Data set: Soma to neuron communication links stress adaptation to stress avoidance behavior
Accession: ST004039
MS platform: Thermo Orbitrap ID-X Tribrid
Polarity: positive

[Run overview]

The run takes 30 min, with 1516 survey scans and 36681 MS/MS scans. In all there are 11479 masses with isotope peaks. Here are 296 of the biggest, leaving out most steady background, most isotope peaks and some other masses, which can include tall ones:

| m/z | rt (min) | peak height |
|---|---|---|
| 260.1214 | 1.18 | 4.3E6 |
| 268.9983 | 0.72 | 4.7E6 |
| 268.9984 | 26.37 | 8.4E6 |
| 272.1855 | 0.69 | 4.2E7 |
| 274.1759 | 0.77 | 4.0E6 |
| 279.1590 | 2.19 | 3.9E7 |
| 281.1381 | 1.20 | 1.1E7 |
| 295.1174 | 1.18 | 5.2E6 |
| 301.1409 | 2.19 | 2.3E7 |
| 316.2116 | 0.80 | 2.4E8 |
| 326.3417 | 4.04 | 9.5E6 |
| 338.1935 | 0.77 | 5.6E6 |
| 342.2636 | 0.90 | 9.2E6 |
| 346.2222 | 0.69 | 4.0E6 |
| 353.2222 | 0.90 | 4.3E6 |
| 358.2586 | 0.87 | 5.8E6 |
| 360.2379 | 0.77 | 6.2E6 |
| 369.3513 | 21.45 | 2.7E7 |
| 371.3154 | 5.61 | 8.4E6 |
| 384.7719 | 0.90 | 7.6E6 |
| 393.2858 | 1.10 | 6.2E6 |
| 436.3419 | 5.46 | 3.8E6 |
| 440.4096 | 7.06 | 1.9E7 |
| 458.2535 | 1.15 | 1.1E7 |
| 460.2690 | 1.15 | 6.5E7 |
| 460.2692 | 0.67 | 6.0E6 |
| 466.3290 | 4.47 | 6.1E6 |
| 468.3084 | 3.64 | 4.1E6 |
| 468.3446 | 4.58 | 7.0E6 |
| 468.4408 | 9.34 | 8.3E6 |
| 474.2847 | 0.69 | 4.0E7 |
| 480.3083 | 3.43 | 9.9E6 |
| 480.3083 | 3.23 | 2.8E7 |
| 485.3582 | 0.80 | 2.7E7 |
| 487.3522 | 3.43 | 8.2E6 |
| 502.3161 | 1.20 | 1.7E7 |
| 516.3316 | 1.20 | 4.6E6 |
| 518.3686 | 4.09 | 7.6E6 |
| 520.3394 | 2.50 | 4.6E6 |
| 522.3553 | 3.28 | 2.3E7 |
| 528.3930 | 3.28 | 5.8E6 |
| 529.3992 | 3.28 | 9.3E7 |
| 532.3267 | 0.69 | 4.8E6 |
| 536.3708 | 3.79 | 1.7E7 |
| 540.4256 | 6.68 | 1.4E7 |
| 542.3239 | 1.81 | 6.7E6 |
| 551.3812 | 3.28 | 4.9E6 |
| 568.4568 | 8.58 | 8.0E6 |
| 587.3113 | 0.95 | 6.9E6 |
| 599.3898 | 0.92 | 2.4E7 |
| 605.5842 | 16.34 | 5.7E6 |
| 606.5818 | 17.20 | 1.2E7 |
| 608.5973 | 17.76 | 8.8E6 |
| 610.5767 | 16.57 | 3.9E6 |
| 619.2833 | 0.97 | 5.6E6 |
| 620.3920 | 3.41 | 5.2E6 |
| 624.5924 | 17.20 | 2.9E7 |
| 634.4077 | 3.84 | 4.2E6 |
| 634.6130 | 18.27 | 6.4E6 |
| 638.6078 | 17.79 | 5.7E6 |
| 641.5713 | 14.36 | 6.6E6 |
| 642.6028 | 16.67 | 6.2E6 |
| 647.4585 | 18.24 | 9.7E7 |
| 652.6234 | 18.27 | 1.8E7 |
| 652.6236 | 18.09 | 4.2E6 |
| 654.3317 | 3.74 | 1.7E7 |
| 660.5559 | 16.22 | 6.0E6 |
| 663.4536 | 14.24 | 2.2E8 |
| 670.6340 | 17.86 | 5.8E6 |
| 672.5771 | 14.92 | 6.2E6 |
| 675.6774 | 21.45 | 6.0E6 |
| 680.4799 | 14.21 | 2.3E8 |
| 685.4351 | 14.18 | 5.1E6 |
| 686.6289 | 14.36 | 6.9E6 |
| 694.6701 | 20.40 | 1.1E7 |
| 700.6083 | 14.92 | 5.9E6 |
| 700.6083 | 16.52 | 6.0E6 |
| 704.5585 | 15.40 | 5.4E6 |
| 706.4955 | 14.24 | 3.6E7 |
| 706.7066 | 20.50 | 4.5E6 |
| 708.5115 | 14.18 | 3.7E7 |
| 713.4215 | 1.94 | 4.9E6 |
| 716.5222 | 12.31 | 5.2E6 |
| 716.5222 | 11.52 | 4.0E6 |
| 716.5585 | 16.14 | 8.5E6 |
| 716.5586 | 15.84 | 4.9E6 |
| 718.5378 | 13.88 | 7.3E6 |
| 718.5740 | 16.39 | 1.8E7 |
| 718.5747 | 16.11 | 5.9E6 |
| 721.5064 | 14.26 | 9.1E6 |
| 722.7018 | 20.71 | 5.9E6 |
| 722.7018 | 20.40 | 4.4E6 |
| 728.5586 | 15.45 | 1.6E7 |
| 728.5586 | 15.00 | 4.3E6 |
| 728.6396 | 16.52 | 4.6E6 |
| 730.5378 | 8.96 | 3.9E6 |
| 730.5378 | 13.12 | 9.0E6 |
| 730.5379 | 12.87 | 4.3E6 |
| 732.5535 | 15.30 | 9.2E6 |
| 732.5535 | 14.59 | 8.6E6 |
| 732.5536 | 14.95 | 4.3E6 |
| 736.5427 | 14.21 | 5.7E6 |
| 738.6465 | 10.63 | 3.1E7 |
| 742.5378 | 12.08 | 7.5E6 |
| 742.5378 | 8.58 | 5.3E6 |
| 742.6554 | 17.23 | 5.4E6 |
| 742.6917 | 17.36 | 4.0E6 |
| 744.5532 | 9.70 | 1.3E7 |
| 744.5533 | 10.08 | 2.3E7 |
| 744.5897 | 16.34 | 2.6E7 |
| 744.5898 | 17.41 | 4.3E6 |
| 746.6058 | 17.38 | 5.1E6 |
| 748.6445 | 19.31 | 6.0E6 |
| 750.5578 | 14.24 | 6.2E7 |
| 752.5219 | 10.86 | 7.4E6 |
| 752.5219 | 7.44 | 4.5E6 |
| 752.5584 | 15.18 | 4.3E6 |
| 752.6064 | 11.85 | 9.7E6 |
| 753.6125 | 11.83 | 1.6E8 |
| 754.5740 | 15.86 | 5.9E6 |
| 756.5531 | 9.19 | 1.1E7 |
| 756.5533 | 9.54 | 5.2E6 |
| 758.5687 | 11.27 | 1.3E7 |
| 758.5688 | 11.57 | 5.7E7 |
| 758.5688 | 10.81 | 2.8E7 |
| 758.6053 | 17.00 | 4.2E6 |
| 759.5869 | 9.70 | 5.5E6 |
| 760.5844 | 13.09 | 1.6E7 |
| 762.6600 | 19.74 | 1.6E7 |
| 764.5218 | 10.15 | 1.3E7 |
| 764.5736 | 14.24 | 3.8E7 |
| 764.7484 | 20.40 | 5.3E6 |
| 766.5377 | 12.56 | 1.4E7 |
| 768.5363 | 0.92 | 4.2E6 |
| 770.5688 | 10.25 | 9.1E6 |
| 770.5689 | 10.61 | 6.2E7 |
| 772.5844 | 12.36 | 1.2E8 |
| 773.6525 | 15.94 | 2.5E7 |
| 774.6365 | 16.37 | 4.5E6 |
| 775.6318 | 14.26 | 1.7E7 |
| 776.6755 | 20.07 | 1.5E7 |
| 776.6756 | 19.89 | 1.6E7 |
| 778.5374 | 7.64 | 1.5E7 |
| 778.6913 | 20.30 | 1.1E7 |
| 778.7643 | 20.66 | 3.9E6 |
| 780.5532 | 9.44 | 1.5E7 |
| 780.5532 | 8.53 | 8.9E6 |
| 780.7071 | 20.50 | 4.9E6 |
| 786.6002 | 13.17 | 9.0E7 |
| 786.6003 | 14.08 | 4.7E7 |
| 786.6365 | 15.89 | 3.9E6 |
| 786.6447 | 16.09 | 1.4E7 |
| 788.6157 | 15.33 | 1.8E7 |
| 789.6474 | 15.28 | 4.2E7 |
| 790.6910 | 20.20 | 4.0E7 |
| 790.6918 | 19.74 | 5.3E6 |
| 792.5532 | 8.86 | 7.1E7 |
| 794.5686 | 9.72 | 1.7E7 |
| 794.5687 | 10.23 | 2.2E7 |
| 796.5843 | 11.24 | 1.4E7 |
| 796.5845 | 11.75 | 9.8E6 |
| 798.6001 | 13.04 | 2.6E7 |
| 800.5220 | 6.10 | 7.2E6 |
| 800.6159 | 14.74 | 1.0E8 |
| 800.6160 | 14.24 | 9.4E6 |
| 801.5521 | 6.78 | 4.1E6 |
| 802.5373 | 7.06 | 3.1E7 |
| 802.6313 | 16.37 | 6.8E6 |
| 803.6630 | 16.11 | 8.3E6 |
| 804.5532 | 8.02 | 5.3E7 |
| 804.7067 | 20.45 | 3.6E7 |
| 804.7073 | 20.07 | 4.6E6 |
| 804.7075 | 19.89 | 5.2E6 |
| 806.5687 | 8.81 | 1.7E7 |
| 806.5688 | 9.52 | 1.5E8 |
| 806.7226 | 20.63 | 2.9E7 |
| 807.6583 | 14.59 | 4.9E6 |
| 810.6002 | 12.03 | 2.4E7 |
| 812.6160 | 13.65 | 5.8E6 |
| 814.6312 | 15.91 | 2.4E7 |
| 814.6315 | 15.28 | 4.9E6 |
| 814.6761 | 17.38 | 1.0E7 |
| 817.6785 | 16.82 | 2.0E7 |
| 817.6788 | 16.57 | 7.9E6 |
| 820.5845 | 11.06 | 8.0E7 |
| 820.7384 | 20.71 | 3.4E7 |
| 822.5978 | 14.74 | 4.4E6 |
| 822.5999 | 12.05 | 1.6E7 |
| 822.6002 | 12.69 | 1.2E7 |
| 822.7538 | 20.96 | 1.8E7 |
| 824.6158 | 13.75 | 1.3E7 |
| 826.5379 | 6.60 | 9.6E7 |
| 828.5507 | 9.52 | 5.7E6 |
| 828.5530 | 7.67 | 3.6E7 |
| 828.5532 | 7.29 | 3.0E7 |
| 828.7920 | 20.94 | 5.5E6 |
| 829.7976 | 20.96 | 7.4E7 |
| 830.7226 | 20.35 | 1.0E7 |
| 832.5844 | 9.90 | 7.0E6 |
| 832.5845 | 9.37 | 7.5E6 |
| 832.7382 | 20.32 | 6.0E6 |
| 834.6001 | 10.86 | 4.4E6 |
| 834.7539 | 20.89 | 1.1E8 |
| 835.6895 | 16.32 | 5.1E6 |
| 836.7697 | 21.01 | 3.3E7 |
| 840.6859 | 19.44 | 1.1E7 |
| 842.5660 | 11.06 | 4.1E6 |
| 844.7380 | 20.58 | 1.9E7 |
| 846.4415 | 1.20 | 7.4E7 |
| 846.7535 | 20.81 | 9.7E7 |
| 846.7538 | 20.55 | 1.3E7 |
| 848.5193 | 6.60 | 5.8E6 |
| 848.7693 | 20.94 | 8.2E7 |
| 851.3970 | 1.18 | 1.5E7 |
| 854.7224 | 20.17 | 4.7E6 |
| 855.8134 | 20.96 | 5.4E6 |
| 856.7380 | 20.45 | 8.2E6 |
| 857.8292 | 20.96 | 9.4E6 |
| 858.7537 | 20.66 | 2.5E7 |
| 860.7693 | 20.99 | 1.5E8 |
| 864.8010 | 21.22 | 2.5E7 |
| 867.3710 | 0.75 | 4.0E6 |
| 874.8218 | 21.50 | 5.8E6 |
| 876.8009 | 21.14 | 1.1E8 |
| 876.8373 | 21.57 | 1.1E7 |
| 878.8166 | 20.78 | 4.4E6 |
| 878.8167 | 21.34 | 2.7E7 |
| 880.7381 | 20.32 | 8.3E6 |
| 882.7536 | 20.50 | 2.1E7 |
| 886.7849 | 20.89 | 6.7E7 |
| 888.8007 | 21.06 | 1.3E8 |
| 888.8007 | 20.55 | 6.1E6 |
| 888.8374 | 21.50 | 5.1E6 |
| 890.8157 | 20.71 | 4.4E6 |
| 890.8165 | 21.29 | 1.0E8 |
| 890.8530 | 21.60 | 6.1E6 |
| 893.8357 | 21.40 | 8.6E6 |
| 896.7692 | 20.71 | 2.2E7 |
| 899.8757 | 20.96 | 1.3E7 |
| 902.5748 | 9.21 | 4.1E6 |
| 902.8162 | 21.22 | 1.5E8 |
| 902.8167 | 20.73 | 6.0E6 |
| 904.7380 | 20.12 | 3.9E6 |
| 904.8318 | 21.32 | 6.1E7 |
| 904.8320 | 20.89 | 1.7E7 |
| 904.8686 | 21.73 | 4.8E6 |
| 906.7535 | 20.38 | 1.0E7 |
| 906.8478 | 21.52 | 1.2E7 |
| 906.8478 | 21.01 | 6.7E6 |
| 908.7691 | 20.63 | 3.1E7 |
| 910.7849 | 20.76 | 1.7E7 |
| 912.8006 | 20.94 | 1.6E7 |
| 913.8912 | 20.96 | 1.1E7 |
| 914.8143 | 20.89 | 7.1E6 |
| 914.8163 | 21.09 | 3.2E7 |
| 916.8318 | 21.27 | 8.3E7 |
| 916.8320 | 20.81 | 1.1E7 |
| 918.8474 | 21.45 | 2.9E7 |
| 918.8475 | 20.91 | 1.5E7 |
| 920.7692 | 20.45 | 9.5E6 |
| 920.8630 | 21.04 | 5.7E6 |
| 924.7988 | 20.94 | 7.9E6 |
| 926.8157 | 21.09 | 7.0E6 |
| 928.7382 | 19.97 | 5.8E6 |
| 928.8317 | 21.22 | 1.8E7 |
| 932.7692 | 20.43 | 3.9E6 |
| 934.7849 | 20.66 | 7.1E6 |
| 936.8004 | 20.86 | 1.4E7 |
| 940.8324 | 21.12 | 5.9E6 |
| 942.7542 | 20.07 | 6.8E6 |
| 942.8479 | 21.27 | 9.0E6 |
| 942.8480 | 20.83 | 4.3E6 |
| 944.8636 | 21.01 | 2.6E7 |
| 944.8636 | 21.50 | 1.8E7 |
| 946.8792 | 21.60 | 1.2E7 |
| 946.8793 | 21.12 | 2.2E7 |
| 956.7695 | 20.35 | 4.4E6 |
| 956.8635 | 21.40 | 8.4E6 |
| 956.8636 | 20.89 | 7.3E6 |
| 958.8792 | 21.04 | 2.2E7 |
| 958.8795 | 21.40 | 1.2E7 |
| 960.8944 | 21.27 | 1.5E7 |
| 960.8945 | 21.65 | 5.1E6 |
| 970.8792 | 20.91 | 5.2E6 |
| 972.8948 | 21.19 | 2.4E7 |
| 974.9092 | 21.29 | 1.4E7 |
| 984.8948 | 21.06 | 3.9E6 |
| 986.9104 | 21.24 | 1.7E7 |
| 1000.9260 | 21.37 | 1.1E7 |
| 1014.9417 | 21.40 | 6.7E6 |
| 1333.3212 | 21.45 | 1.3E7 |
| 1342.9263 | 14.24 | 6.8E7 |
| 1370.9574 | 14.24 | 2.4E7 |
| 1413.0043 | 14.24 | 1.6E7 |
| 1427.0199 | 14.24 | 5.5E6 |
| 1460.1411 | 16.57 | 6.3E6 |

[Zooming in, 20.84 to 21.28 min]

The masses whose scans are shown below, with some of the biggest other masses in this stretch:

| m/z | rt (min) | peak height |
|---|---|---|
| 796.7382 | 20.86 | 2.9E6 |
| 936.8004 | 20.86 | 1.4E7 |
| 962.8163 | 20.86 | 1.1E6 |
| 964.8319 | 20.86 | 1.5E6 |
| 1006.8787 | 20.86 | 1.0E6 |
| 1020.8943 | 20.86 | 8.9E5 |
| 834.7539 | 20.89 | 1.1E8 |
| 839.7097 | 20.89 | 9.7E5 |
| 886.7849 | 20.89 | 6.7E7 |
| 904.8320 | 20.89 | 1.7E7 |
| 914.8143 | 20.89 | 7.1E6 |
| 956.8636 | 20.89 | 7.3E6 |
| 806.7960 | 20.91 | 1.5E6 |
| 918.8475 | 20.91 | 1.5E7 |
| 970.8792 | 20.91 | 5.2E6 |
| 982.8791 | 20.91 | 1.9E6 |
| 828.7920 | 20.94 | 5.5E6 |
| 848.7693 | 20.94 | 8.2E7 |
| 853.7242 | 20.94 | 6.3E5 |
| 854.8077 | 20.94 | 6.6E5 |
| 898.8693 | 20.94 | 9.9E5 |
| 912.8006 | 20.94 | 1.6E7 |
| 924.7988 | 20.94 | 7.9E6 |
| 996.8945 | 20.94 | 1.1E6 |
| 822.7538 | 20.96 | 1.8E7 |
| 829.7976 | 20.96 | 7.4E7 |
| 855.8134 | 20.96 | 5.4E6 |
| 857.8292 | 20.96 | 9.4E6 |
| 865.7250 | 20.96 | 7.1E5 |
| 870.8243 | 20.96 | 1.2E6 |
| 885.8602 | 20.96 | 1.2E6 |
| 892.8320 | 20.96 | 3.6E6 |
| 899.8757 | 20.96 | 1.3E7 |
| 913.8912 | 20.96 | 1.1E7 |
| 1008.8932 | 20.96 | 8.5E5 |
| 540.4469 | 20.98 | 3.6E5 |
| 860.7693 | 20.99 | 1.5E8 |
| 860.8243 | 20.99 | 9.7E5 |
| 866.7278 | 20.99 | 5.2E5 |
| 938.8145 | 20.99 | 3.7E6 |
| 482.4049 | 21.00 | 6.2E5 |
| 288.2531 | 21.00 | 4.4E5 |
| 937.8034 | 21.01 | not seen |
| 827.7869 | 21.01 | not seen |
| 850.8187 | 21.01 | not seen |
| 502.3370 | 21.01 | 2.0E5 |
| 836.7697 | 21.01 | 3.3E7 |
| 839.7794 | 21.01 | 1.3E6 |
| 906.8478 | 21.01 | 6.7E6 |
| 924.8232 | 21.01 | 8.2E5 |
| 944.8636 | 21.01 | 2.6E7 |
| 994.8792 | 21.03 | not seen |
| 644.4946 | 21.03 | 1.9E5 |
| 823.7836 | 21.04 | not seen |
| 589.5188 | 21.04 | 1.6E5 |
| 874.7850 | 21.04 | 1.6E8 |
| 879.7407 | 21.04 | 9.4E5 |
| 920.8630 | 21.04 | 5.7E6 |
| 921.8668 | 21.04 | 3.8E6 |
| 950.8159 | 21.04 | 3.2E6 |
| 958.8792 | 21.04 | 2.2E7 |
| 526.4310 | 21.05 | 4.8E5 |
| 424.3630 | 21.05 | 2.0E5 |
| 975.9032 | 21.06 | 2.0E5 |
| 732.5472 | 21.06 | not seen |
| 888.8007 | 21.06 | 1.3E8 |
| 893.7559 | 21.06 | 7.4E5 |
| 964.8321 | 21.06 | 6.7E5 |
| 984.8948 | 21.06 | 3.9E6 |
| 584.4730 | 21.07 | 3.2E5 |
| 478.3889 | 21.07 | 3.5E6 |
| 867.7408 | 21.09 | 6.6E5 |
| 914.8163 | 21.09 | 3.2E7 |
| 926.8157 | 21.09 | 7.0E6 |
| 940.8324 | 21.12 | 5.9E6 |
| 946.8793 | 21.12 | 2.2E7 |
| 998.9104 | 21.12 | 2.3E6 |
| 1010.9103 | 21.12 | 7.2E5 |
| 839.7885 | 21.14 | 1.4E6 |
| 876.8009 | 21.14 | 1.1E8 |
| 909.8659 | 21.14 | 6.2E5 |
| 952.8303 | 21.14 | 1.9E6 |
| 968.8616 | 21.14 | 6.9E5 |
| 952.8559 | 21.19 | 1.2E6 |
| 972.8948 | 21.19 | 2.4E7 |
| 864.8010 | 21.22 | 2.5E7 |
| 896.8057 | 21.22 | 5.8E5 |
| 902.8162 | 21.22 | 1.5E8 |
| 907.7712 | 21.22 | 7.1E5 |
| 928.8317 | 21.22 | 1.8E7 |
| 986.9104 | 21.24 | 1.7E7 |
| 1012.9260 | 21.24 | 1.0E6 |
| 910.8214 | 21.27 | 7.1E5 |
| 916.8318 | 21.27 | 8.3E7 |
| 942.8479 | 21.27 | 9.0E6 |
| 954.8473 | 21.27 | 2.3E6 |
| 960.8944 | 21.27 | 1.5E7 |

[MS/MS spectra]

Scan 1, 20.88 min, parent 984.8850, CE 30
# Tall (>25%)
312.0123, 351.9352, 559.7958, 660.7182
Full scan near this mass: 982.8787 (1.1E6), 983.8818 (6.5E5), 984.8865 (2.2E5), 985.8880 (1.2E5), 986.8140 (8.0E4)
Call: Ion formula probably C63H116NO6+. The selected precursor is its M+2 isotope peak.

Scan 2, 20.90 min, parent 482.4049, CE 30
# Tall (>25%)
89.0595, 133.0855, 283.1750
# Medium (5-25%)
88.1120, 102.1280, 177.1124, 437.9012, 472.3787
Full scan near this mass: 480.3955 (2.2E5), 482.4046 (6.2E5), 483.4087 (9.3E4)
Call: Likely formula C25H52O7 ([M+NH4]+, ion C25H56NO7+). Likely class: Organooxygen compounds.
Possible structures for C25H52O7 [M+NH4]+ (probability): CCCCCCCCCCCCCOCCOCCOCCOCCOCCOCCO (28%); CCCCCCCCCCCC(C)OCCOCCOCCOCCOCCOCCO (in silico) (6%); something else (66%)

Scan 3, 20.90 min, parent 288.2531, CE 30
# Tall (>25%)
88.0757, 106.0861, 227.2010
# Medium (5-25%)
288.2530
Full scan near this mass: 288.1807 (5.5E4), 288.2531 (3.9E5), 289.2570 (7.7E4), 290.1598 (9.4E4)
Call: Lauryl diethanolamide, CCCCCCCCCCCC(=O)N(CCO)CCO or a close isomer (C16H33NO3, [M+H]+). Likely class: Fatty Acyls.
Possible structures for C16H33NO3 [M+H]+ (probability): Lauryl diethanolamide, CCCCCCCCCCCC(=O)N(CCO)CCO (16%); something else (84%)

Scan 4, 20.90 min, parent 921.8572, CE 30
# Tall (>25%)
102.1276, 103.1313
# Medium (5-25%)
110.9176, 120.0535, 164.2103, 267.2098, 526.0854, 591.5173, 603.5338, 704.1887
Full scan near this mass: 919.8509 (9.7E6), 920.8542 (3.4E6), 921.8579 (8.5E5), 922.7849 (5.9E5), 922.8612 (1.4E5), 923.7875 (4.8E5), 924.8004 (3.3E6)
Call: The ion is C57H113N2O6+. This ion alone may not settle the call.

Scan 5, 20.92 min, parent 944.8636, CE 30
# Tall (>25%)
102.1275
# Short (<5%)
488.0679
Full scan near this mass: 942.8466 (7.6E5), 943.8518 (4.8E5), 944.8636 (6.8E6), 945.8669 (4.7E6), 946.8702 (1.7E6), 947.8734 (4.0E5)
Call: The ion is C60H114NO6+. Likely class: Glycerolipids.

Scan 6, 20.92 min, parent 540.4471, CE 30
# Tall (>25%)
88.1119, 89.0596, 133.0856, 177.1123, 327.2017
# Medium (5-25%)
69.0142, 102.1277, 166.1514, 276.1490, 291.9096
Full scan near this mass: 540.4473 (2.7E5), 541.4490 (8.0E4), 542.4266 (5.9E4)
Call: The ion is C28H62NO8+. Likely class: Organooxygen compounds.

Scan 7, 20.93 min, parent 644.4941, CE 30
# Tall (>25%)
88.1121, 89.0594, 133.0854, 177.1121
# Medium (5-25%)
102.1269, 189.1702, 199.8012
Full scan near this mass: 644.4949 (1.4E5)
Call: The ion is C32H70NO11+. Likely class: Organooxygen compounds.

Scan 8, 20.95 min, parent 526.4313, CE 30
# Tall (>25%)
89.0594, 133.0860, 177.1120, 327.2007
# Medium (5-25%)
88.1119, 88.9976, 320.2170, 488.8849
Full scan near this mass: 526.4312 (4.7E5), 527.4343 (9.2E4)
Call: Likely formula C27H56O8 ([M+NH4]+, ion C27H60NO8+). Likely class: Organooxygen compounds.
Possible structures for C27H56O8 [M+NH4]+ (probability): CCCCCCCCCCCCCOCCOCCOCCOCCOCCOCCOCCO (19%); CCCCCCCCCCCC(C)OCCOCCOCCOCCOCCOCCOCCO (in silico) (10%); something else (71%)

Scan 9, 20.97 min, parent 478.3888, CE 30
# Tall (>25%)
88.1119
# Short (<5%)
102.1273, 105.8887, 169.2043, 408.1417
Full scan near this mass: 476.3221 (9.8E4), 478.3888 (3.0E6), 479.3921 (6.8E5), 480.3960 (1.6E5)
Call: The ion is C29H52NO4+. Likely class: Steroids and steroid derivatives.

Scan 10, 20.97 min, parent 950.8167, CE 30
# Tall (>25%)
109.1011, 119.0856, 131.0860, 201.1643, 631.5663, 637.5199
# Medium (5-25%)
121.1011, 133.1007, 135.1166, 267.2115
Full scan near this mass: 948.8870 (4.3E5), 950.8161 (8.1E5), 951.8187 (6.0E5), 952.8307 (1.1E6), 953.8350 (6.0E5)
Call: Likely formula C61H104O6 ([M+NH4]+, ion C61H108NO6+). Likely class: Glycerolipids.

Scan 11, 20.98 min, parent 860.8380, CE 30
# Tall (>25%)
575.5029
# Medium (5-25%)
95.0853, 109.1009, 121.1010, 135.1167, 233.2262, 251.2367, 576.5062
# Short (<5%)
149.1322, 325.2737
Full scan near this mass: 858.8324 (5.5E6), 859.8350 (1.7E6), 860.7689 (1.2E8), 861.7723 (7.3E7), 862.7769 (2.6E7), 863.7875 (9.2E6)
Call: Small ions: 135.1167 C10H15+, 121.1010 C9H13+, 109.1009 C8H13+, 95.0853 C7H11+. The spectrum may be mixed.

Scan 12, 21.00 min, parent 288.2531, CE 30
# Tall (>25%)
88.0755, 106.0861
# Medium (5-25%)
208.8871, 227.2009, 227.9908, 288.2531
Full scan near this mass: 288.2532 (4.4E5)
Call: Lauryl diethanolamide, CCCCCCCCCCCC(=O)N(CCO)CCO or a close isomer (C16H33NO3, [M+H]+). Likely class: Fatty Acyls.
Possible structures for C16H33NO3 [M+H]+ (probability): Lauryl diethanolamide, CCCCCCCCCCCC(=O)N(CCO)CCO (16%); something else (84%)

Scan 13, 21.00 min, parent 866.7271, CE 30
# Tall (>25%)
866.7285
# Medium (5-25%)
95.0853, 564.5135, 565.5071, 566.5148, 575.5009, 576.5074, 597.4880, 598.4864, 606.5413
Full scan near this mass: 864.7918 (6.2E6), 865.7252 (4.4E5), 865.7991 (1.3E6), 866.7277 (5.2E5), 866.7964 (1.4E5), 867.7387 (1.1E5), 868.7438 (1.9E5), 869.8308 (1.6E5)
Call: Ion formula probably C54H98NaO6+. The selected precursor is its M+1 isotope peak.

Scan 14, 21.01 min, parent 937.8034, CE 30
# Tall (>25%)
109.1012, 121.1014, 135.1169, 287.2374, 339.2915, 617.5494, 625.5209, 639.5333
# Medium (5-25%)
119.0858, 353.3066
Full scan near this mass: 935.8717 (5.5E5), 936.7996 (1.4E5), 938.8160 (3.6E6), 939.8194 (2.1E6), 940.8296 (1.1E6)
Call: Ion formula probably C60H106NO6+. The selected precursor is its M+1 isotope peak.

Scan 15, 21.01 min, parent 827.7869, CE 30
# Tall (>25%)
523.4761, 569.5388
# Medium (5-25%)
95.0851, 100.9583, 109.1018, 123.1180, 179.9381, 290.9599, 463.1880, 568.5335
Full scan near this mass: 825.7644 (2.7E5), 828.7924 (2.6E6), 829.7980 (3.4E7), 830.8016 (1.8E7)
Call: Small ions: 95.0851 C7H11+.

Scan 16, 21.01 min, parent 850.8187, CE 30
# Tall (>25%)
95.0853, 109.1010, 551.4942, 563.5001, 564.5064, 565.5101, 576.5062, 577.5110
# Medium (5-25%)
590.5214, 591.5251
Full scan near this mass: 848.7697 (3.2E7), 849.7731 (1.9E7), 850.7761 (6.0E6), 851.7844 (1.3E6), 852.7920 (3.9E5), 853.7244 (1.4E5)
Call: Ion formula probably C54H108NO5+.

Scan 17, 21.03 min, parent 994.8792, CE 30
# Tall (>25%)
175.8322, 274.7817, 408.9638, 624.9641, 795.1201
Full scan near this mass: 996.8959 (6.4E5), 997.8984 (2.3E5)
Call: Ion formula probably C64H116NO6+. Much of the strong signal is not assigned to this ion.

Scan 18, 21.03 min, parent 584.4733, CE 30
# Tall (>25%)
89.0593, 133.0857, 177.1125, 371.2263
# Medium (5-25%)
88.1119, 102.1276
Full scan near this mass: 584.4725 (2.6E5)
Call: The ion is C30H66NO9+. Likely class: Organooxygen compounds.

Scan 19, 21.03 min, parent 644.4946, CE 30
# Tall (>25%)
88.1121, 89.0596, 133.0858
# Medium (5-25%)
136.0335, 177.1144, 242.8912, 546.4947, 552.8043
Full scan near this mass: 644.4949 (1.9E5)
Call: The ion is C32H70NO11+. Likely class: Organooxygen compounds.

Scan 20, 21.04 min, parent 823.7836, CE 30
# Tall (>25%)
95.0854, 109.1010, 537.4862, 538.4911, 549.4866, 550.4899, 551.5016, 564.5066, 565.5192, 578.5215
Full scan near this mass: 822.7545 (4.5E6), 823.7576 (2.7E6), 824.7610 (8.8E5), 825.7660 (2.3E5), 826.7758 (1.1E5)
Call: Small ions: 109.1010 C8H13+, 95.0854 C7H11+.

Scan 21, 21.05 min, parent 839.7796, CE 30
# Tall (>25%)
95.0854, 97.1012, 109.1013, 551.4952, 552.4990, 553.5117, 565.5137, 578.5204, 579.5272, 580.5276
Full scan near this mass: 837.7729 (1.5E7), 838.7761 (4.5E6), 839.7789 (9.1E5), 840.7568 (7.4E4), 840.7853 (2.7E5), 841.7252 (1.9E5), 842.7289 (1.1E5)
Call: The ion is C51H103N2O6+. This ion alone may not settle the call.

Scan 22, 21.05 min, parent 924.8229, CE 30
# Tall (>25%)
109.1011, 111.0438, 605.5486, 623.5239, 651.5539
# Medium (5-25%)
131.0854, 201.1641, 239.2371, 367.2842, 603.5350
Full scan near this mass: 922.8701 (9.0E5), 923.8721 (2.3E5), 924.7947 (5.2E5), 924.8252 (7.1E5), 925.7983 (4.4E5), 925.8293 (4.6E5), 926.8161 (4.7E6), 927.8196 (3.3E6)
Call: Small ions: 131.0854 C10H11+, 111.0438 C6H7O2+, 109.1011 C8H13+.

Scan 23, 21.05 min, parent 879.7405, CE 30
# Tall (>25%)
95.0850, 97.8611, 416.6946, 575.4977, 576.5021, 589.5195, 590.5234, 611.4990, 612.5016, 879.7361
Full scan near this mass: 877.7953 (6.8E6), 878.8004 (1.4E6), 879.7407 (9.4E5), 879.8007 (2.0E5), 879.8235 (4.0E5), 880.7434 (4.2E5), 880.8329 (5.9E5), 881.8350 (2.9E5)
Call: Ion formula probably C55H100NaO6+. A better scan would help confirm this.

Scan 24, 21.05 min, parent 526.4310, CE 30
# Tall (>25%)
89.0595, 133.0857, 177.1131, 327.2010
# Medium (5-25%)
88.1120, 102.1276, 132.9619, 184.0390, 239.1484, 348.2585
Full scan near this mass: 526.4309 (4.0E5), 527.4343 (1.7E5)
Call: Likely formula C27H56O8 ([M+NH4]+, ion C27H60NO8+). Likely class: Organooxygen compounds.
Possible structures for C27H56O8 [M+NH4]+ (probability): CCCCCCCCCCCCCOCCOCCOCCOCCOCCOCCOCCO (19%); CCCCCCCCCCCC(C)OCCOCCOCCOCCOCCOCCOCCO (in silico) (10%); something else (71%)

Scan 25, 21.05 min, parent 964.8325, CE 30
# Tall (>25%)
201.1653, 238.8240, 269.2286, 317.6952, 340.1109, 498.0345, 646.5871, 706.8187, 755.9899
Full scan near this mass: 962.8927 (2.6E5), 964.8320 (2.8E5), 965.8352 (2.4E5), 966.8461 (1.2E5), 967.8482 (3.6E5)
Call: Ion formula probably C62H110NO6+.

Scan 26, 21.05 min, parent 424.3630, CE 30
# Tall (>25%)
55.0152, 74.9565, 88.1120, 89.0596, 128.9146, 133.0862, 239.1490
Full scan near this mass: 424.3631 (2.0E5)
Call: The ion is C22H50NO6+. Likely class: Organooxygen compounds.

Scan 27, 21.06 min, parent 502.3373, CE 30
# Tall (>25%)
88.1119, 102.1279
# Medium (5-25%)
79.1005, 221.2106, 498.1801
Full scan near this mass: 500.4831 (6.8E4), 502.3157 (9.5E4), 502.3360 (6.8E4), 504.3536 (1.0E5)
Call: Small ions: 102.1279 C6H16N+, 88.1119 C5H14N+. Ranked ion formulas (unconfirmed): C26H48NO8+ 0.40. The spectrum may be mixed.

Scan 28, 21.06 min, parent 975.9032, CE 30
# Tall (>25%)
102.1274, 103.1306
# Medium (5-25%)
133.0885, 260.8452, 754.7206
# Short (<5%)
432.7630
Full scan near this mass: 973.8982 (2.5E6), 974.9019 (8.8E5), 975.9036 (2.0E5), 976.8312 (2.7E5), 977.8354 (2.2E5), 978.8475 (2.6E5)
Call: Ion formula probably C61H119N2O6+. This ion alone may not settle the call.

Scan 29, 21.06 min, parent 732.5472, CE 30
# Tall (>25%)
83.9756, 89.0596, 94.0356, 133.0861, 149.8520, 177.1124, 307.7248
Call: Likely formula C36H74O13 ([M+NH4]+, ion C36H78NO13+).
Possible structures for C36H74O13 [M+NH4]+ (probability): CCCCCCCCCCCCOCCOCCOCCOCCOCCOCCOCCOCCOCCOCCOCCOCCO (43%); CCCCCCCOCCOCCOCCOCCOCCOCCOCCOCCOCCOCCOCCOCCOCCCCC (5%); something else (52%)

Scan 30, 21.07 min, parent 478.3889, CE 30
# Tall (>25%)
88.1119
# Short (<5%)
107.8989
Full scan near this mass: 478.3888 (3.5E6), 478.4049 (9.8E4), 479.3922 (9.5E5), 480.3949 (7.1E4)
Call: The ion is C29H52NO4+. Likely class: Steroids and steroid derivatives.

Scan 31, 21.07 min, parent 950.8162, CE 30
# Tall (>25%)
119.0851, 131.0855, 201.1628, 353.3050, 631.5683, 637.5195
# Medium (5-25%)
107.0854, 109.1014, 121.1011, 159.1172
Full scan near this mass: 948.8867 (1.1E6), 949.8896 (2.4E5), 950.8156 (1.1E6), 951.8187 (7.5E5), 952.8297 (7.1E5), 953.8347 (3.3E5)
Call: The ion is C61H108NO6+. Likely class: Glycerolipids.

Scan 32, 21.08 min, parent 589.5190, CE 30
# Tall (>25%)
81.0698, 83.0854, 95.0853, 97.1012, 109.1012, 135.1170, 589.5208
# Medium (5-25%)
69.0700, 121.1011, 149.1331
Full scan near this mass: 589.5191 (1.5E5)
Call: Ion formula probably C38H69O4+.

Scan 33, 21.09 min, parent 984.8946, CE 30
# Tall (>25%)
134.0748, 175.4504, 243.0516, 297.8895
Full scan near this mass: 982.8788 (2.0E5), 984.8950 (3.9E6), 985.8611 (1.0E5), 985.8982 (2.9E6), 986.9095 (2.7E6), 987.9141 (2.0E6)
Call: Ion formula probably C63H118NO6+. Much of the strong signal is not assigned to this ion.

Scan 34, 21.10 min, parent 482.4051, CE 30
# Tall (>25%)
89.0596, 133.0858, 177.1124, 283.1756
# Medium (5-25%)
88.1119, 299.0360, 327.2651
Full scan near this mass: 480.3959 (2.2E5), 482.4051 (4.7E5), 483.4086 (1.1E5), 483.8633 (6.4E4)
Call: Likely formula C25H52O7 ([M+NH4]+, ion C25H56NO7+). Likely class: Organooxygen compounds.
Possible structures for C25H52O7 [M+NH4]+ (probability): CCCCCCCCCCCCCOCCOCCOCCOCCOCCOCCO (28%); CCCCCCCCCCCC(C)OCCOCCOCCOCCOCCOCCO (in silico) (6%); something else (66%)

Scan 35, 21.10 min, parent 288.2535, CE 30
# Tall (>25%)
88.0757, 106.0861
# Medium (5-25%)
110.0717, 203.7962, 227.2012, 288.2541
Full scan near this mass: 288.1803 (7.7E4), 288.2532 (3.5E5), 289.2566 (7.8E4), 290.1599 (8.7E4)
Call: Lauryl diethanolamide, CCCCCCCCCCCC(=O)N(CCO)CCO or a close isomer (C16H33NO3, [M+H]+). Likely class: Fatty Acyls.
Possible structures for C16H33NO3 [M+H]+ (probability): Lauryl diethanolamide, CCCCCCCCCCCC(=O)N(CCO)CCO (16%); something else (84%)

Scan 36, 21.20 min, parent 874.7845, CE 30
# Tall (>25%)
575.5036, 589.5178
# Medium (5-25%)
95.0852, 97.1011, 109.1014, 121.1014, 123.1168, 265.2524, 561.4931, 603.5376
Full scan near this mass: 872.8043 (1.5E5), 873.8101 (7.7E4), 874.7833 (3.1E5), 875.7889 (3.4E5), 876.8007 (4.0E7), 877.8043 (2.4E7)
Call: [M+NH4]+ of TG 52:3, C55H100O6 (rule-based lipid annotation).

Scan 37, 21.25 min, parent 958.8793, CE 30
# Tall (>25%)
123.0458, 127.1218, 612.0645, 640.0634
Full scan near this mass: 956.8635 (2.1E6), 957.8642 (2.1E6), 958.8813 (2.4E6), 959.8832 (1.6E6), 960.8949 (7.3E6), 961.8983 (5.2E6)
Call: Ion formula probably C61H116NO6+. Much of the strong signal is not assigned to this ion.

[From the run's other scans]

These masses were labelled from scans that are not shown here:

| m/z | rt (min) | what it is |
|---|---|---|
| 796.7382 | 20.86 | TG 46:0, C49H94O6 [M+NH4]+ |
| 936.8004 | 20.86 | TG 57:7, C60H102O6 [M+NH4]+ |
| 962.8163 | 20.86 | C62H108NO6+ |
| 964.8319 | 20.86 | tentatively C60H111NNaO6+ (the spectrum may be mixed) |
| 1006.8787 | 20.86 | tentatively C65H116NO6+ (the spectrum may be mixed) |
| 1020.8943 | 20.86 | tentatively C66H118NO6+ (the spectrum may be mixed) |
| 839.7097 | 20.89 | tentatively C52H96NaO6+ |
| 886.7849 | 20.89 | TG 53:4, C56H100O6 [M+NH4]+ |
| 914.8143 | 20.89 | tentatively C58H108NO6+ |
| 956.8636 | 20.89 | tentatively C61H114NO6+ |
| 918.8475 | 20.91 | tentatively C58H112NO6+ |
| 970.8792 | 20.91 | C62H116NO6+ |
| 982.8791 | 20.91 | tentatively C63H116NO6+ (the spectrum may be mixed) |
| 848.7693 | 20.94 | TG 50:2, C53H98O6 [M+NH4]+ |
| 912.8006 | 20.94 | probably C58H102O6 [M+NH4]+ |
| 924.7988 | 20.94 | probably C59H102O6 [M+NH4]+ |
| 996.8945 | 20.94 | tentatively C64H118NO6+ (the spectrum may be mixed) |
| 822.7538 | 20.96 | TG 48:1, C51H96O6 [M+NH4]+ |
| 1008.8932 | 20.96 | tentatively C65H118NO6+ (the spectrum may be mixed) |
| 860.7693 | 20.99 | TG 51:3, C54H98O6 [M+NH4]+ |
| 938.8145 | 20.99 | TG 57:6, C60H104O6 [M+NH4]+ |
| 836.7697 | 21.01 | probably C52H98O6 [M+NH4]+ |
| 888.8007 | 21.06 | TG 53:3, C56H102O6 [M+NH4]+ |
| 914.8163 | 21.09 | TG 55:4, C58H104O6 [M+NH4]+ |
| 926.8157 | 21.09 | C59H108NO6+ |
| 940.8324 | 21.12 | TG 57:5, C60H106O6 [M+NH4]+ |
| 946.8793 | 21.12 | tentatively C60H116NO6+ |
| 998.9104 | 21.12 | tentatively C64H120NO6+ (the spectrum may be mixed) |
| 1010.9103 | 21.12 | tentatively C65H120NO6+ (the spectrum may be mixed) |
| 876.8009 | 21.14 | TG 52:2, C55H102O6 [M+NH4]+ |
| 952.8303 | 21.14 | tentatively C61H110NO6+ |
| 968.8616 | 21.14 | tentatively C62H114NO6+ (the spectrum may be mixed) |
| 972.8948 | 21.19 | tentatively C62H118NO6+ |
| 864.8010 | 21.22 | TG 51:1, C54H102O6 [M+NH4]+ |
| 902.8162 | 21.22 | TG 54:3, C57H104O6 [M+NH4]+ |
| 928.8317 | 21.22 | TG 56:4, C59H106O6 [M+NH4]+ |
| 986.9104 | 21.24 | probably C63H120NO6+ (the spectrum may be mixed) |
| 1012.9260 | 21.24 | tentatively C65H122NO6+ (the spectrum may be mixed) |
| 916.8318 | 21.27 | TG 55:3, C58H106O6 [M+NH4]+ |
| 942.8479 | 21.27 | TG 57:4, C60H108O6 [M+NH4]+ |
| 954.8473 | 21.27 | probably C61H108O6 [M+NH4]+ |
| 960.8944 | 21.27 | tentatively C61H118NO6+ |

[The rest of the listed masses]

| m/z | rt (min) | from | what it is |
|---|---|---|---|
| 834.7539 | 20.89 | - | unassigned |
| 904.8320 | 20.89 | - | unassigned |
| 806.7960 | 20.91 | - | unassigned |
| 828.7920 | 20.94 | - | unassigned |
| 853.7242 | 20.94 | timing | probably [M+Na]+ of the molecule that gives 848.7693 (TG 50:2) |
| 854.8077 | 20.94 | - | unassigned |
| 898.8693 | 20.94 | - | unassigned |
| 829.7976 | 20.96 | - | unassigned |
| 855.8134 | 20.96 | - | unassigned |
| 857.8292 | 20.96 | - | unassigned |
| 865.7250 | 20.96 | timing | probably [M+Na]+ of the molecule that gives 860.7693 (TG 51:3) |
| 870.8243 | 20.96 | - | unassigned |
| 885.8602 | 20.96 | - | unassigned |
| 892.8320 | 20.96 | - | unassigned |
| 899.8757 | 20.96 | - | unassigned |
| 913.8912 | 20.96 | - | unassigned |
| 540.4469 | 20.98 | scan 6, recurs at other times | C28H62NO8+ (perhaps background, or a peak's tail) |
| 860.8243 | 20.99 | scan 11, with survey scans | probably an isotope peak of 857.8292 |
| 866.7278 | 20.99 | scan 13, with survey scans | probably an isotope peak of 865.7250 |
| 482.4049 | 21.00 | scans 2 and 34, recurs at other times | probably C25H52O7 [M+NH4]+ (perhaps background, or a peak's tail) |
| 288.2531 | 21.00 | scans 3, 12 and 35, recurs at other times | Lauryl diethanolamide or an isomer, C16H33NO3 [M+H]+, usually a lab contaminant (perhaps background, or a peak's tail) |
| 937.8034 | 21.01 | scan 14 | perhaps an isotope peak of C60H106NO6+ (not in the survey scan, so doubtful) |
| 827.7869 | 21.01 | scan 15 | unassigned |
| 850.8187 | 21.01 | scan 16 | tentatively C54H108NO5+ (not in the survey scan, so doubtful) |
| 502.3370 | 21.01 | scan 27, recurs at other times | unassigned (perhaps background, or a peak's tail) |
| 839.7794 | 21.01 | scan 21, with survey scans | probably an isotope peak of 836.7697, and not the ion that its scan alone suggests |
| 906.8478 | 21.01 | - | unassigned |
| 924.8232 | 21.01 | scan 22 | unassigned |
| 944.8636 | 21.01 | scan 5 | C60H114NO6+ |
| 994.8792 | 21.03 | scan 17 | tentatively C64H116NO6+ (the spectrum may be mixed) (not in the survey scan, so doubtful) |
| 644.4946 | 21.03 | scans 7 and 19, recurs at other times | C32H70NO11+ (perhaps background, or a peak's tail) |
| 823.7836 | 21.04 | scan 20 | unassigned |
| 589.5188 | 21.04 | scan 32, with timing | C38H69O4+, probably an in-source fragment of the molecule that gives 874.7850 (TG 52:3) |
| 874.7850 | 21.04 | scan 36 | TG 52:3, C55H100O6 [M+NH4]+ |
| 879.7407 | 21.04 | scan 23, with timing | probably [M+Na]+ of the molecule that gives 874.7850 (TG 52:3) |
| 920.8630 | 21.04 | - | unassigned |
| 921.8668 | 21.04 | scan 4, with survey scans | probably an isotope peak of 920.8630, and not the ion that its scan alone suggests |
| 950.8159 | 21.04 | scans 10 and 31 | probably C61H104O6 [M+NH4]+ |
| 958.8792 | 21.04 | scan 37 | tentatively C61H116NO6+ (the spectrum may be mixed) |
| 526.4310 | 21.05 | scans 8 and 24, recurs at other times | probably C27H56O8 [M+NH4]+ (perhaps background, or a peak's tail) |
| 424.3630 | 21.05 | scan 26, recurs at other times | C22H50NO6+ (perhaps background, or a peak's tail) |
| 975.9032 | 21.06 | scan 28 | tentatively C61H119N2O6+ |
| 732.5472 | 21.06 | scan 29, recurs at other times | probably C36H74O13 [M+NH4]+ (not in the survey scan, so doubtful) (perhaps background, or a peak's tail) |
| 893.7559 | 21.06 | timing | probably [M+Na]+ of the molecule that gives 888.8007 (TG 53:3) |
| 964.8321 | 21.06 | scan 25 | tentatively C62H110NO6+ |
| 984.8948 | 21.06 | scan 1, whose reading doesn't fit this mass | unassigned |
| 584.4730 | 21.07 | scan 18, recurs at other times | C30H66NO9+ (perhaps background, or a peak's tail) |
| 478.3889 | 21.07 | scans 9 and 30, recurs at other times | C29H52NO4+ (perhaps background, or a peak's tail) |
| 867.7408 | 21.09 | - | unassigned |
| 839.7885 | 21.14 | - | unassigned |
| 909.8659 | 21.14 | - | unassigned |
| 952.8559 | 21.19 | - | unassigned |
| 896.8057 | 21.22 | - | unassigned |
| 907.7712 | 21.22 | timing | probably [M+Na]+ of the molecule that gives 902.8162 (TG 54:3) |
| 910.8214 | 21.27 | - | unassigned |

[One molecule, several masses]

- At 20.94 min, 2 masses probably come from one molecule, TG 50:2 (C53H98O6): 848.7693 [M+NH4]+ and 853.7242 [M+Na]+.
- At 20.99 min, 2 masses probably come from one molecule, TG 51:3 (C54H98O6): 860.7693 [M+NH4]+ and 865.7250 [M+Na]+.
- At 21.04 min, 3 masses probably come from one molecule, TG 52:3 (C55H100O6): 874.7850 [M+NH4]+, 879.7407 [M+Na]+ and 589.5188 fragment.
- At 21.06 min, 2 masses probably come from one molecule, TG 53:3 (C56H102O6): 888.8007 [M+NH4]+ and 893.7559 [M+Na]+.
- At 21.22 min, 2 masses probably come from one molecule, TG 54:3 (C57H104O6): 902.8162 [M+NH4]+ and 907.7712 [M+Na]+.